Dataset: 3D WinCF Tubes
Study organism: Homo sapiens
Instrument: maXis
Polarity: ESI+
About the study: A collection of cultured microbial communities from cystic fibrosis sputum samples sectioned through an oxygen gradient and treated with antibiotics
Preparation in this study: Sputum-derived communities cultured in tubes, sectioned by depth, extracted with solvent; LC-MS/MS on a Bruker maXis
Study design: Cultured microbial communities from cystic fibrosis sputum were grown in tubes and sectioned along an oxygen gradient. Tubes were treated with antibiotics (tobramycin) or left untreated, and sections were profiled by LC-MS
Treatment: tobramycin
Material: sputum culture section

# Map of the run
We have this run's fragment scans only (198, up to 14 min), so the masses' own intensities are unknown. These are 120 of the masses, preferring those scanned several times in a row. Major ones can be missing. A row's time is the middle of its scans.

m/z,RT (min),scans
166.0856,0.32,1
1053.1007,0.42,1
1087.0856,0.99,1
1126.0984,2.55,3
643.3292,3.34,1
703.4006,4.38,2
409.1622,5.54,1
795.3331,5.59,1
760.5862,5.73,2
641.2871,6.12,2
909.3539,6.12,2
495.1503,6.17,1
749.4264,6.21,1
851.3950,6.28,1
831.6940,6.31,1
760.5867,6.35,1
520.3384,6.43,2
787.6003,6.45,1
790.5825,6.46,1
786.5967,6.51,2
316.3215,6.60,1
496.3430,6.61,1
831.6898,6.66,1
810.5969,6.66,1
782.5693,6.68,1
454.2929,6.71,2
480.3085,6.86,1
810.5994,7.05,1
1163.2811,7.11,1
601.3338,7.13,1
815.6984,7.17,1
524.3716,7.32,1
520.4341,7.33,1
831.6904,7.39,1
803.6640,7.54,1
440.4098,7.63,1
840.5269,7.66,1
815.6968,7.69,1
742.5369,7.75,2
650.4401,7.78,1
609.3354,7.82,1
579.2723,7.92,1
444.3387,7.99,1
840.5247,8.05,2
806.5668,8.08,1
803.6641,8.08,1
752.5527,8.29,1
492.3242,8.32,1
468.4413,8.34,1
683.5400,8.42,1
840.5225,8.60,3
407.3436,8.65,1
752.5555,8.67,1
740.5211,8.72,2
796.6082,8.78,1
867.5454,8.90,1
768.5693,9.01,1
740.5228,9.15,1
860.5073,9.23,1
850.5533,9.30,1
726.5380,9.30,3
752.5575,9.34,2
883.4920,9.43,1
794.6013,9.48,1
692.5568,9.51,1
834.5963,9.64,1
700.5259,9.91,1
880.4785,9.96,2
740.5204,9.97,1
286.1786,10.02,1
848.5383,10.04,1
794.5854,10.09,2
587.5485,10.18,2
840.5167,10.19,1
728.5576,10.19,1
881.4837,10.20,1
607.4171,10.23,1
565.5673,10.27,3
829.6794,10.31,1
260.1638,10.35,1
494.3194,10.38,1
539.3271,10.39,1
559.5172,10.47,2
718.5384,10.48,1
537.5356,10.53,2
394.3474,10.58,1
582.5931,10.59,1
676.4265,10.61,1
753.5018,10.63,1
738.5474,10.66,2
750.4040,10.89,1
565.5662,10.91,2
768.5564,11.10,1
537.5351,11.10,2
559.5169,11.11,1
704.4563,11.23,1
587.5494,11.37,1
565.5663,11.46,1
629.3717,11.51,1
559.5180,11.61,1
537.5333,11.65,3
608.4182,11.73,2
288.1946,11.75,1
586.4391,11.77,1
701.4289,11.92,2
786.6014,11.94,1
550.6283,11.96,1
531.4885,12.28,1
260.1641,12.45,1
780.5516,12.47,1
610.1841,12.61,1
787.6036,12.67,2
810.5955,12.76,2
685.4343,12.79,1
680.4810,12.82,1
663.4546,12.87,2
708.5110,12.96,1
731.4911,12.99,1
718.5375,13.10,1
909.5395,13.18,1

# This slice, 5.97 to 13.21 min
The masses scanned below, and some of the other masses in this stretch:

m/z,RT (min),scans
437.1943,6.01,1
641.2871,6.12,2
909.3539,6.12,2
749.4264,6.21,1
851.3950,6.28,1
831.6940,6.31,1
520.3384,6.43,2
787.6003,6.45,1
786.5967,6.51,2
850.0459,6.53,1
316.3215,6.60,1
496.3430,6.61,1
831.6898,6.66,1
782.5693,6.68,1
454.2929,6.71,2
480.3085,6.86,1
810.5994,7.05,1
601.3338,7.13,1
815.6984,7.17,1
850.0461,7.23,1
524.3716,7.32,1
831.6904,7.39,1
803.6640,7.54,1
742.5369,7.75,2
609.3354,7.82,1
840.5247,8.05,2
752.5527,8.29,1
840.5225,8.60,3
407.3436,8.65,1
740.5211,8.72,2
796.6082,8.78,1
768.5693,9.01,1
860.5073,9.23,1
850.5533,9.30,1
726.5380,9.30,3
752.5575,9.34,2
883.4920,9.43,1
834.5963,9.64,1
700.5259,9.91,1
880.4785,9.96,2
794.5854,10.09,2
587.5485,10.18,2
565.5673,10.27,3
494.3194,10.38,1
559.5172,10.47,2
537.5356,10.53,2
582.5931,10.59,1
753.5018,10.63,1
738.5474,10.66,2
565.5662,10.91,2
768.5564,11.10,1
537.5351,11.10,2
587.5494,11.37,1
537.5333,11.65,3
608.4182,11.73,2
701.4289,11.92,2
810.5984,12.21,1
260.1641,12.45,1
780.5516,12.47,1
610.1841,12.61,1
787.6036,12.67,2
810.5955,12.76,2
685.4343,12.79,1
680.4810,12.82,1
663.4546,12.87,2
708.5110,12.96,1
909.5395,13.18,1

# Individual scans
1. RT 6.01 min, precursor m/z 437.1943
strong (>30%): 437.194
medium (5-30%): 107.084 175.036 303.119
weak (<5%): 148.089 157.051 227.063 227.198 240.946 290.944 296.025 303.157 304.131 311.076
Tentative composition C24H30NaO6+. A better scan would help confirm this.

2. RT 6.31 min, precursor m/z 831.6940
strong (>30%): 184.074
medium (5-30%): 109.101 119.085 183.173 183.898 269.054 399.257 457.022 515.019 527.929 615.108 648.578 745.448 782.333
A weak lead: SM 42:0;O4, C47H97N2O8P, [M+H-H2O]+.

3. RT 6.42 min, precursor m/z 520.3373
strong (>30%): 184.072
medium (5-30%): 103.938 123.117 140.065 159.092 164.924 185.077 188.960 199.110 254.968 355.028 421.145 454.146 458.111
Tentative composition C26H51NO7P+.

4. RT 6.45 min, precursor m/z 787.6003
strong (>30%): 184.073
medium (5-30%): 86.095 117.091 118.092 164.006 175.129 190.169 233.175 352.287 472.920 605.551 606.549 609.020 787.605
Tentative composition C44H85NO8P+. The selected precursor is its M+1 isotope peak. Confidence 0.75.

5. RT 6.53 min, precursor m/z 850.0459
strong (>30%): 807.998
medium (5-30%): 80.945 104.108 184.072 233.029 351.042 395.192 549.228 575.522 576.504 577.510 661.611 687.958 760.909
Mass differences fit C3H6 to 807.998. Small ions: 104.108 C5H14NO+.

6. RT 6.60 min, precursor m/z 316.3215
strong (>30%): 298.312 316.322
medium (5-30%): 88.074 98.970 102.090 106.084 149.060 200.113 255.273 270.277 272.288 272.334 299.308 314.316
Tentative composition C19H42NO2+.

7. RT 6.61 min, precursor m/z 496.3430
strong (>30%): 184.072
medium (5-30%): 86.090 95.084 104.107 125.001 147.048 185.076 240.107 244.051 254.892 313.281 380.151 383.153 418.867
Tentative composition C24H51NO7P+. Confidence 0.79. Likely class: Glycerophospholipids.
Annotated peaks:
- 104.107 C5H14NO+
- 125.001 C2H6O4P+

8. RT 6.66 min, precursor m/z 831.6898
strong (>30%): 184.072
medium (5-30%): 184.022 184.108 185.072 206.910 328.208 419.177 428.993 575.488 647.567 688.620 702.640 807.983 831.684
A weak lead: SM 42:1;O3, C47H95N2O7P, [M+H]+. A better scan would help confirm this. Confidence 0.65.
Annotated peaks:
- 184.108 C6H19NO3P+
- 688.620 C44H82NO4+
- 702.640 C45H84NO4+
- 831.684 C47H96N2O7P+ precursor

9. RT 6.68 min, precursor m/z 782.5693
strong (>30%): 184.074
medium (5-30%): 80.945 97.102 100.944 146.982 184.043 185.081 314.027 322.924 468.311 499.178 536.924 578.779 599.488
Probably PC 36:4, C44H80NO8P, as [M+H]+.

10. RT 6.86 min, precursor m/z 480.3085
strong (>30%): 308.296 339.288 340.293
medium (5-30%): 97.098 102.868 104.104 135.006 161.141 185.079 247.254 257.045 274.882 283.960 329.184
The ion is C23H47NO7P+.

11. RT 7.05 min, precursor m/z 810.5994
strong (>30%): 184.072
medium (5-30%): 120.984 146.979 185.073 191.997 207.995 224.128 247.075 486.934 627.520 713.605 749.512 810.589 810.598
Probably PC 38:4, C46H84NO8P, as [M+H]+. Confidence 0.78.
Annotated peaks:
- 224.128 C12H18NO3+
- 247.075 C17H11O2+
- 713.605 C46H81O5+ (loss of H4NO3P)
- 810.589 C46H85NO8P+ precursor
- 810.598 C46H85NO8P+ precursor

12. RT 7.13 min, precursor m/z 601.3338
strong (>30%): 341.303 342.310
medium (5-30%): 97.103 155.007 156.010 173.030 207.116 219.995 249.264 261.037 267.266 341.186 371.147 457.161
Probably LPI 18:0, C27H53O12P, as [M+H]+. Confidence 0.74.
Annotated peaks:
- 207.116 C16H15+
- 267.266 C18H35O+
- 341.303 C21H41O3+
- 371.147 C14H28O9P+

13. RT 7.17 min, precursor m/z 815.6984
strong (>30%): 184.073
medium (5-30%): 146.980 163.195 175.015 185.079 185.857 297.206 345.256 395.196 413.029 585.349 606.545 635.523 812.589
Probably SM 42:1;O2, C47H95N2O6P, as [M+H]+. Confidence 0.74.

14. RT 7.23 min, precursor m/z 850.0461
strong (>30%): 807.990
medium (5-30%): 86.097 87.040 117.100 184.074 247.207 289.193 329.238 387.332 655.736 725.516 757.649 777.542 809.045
Small ions: 86.097 C5H12N+.

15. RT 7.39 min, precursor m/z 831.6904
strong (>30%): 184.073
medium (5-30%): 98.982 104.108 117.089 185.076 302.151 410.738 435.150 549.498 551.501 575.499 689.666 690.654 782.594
Tentative composition C47H96N2O7P+. Confidence 0.57.
Annotated peaks:
- 104.108 C5H14NO+
- 117.089 C6H13O2+
- 690.654 C41H89NO4P+ (loss of C6H7NO3)

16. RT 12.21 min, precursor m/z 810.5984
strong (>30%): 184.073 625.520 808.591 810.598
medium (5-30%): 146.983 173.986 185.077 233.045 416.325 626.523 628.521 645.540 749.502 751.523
Probably PC 38:4, C46H84NO8P, as [M+H]+. Confidence 0.74.
Annotated peaks:
- 146.983 C4H4O4P+
- 233.045 C12H9O5+
- 416.325 C23H47NO3P+
- 625.520 C41H69O4+
- 751.523 C43H76O8P+ (loss of C3H9N)
- 810.598 C46H85NO8P+ precursor

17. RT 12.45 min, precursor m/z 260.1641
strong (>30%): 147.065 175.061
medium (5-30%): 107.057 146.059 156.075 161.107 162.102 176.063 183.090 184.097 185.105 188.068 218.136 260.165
Likely formula C16H21NO2 ([M+H]+, ion C16H22NO2+). Some main peaks are unassigned, so the spectrum may be mixed.

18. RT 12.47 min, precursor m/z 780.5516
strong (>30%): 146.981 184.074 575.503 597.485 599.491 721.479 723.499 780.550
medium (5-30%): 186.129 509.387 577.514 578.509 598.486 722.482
Tentative composition C44H79NO8P+. Confidence 0.74. Likely class: Glycerophospholipids.
Annotated peaks:
- 186.129 C13H16N+
- 575.503 C37H67O4+
- 577.514 C37H69O4+
- 578.509 C36H68NO4+
- 721.479 C41H70O8P+ (loss of C3H9N)
- 723.499 C41H72O8P+ (loss of C3H7N)
- 780.550 C44H79NO8P+ precursor

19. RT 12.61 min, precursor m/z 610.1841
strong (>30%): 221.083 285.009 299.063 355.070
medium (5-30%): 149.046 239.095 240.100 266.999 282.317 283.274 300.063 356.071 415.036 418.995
Likely siloxane background ion. A better scan would help confirm this. Confidence 0.93.

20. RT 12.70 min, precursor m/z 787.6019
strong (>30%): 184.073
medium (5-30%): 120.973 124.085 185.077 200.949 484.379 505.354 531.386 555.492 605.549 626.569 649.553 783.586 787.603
Tentative composition C43H84N2O8P+.
Annotated peaks:
- 626.569 C38H76NO5+ (loss of C5H8NO3P)

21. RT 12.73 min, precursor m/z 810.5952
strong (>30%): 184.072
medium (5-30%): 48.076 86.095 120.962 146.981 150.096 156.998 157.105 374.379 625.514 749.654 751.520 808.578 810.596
Probably PC 38:4, C46H84NO8P, as [M+H]+. Confidence 0.74.
Annotated peaks:
- 86.095 C5H12N+
- 374.379 C26H48N+
- 751.520 C43H76O8P+ (loss of C3H9N)
- 810.596 C46H85NO8P+ precursor

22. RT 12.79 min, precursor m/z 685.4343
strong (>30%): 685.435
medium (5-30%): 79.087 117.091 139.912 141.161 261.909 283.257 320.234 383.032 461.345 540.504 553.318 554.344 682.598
The ion is C42H63NaO4P+. Another ion of the same compound would help confirm this.

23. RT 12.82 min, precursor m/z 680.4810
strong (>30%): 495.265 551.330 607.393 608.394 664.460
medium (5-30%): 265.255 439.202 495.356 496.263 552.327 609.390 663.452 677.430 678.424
Tentative composition C42H67NO4P+. Confidence 0.83. Likely class: Organic phosphoric acids and derivatives. A better scan would help confirm this.
Annotated peaks:
- 439.202 C26H32O4P+
- 495.265 C30H40O4P+ (loss of C12H27N)
- 495.356 C29H52O4P+ (loss of C13H15N)
- 496.263 C29H39NO4P+ (loss of C13H28)
- 551.330 C34H48O4P+ (loss of C8H19N)
- 607.393 C38H56O4P+ (loss of C4H11N)
- 663.452 C42H64O4P+ (loss of NH3)

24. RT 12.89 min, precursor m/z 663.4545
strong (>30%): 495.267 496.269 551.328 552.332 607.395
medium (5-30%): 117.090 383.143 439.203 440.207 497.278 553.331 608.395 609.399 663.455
C42H63O4P, [M+H]+: Tris(2,4-di-tert-butylphenyl)phosphate or an isomer (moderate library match). CC(C)(C)c1ccc(OP(=O)(Oc2ccc(C(C)(C)C)cc2C(C)(C)C)Oc2ccc(C(C)(C)C)cc2C(C)(C)C)c(C(C)(C)C)c1. Belongs to Organic acids and derivatives / Organic phosphoric acids and derivatives.
Annotated peaks:
- 383.143 C22H24O4P+
- 439.203 C26H32O4P+
- 495.267 C30H40O4P+ (loss of C12H24)
- 497.278 C30H42O4P+ (loss of C12H22)
- 551.328 C34H48O4P+ (loss of C8H16)
- 663.455 C42H64O4P+ precursor

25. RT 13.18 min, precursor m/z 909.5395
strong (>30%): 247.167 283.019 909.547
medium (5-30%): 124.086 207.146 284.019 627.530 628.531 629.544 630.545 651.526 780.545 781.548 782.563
A weak lead: PI 38:4, C47H83O13P, [M+Na]+. A better scan would help confirm this. Confidence 0.68.

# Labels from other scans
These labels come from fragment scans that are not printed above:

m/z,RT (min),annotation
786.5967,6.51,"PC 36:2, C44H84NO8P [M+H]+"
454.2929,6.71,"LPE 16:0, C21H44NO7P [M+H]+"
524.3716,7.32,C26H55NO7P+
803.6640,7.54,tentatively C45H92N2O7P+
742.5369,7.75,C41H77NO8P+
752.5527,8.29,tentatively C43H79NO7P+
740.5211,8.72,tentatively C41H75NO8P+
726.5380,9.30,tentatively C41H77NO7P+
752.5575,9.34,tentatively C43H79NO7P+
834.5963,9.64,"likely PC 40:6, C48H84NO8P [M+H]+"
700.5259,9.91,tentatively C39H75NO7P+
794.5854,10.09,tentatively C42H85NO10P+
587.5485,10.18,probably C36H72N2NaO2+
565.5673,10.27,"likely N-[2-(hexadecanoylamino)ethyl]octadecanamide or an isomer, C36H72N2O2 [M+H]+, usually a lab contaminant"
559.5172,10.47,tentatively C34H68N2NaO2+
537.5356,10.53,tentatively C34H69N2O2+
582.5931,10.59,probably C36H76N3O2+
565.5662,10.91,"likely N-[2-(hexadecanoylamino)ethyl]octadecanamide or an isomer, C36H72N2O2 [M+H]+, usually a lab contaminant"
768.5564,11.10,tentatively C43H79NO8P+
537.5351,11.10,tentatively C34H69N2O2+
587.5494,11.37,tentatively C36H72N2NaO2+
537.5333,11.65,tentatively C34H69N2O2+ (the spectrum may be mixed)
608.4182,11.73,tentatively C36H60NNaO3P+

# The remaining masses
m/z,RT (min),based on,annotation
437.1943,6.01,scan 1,tentatively C24H30NaO6+
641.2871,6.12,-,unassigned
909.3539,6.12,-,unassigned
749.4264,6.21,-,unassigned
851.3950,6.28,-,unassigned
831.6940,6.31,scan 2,"tentatively SM 42:0;O4, C47H97N2O8P [M+H-H2O]+"
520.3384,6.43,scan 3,tentatively C26H51NO7P+
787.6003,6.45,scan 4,perhaps an isotope peak of C44H85NO8P+
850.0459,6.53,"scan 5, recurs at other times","unassigned (perhaps background, or a peak's tail)"
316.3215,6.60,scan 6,tentatively C19H42NO2+
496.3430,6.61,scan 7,tentatively C24H51NO7P+
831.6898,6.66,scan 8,"tentatively SM 42:1;O3, C47H95N2O7P [M+H]+"
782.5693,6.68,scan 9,"likely PC 36:4, C44H80NO8P [M+H]+"
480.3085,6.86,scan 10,probably C23H47NO7P+
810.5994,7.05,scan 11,"likely PC 38:4, C46H84NO8P [M+H]+"
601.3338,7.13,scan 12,"likely LPI 18:0, C27H53O12P [M+H]+"
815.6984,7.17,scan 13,"likely SM 42:1;O2, C47H95N2O6P [M+H]+"
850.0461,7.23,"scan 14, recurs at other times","unassigned (perhaps background, or a peak's tail)"
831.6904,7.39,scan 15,tentatively C47H96N2O7P+
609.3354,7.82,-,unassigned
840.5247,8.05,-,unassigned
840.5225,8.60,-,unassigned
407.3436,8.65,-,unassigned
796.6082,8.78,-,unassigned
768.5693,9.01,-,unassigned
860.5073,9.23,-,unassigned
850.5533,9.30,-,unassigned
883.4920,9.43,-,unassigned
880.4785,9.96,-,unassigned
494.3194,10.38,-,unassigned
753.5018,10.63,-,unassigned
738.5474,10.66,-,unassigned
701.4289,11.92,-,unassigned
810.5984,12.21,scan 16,"likely PC 38:4, C46H84NO8P [M+H]+"
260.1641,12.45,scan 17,probably C16H21NO2 [M+H]+ (the spectrum may be mixed)
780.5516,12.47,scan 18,tentatively C44H79NO8P+
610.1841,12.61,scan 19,probably a siloxane background ion
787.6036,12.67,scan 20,tentatively C43H84N2O8P+
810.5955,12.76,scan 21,"likely PC 38:4, C46H84NO8P [M+H]+"
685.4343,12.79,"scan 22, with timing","probably [M+Na]+ of the molecule that gives 663.4546 (tentatively Tris(2,4-di-tert-butylphenyl)phosphate or an isomer), usually a lab contaminant"
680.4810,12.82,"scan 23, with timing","probably [M+NH4]+ of the molecule that gives 663.4546 (tentatively Tris(2,4-di-tert-butylphenyl)phosphate or an isomer), usually a lab contaminant"
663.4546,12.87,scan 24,"tentatively Tris(2,4-di-tert-butylphenyl)phosphate or an isomer, C42H63O4P [M+H]+, usually a lab contaminant"
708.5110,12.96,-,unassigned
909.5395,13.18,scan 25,"tentatively PI 38:4, C47H83O13P [M+Na]+"

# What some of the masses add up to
- At 12.87 min, 3 masses probably come from one molecule, tentatively Tris(2,4-di-tert-butylphenyl)phosphate or an isomer (C42H63O4P), usually a lab contaminant: 663.4546 [M+H]+, 685.4343 [M+Na]+ and 680.4810 [M+NH4]+.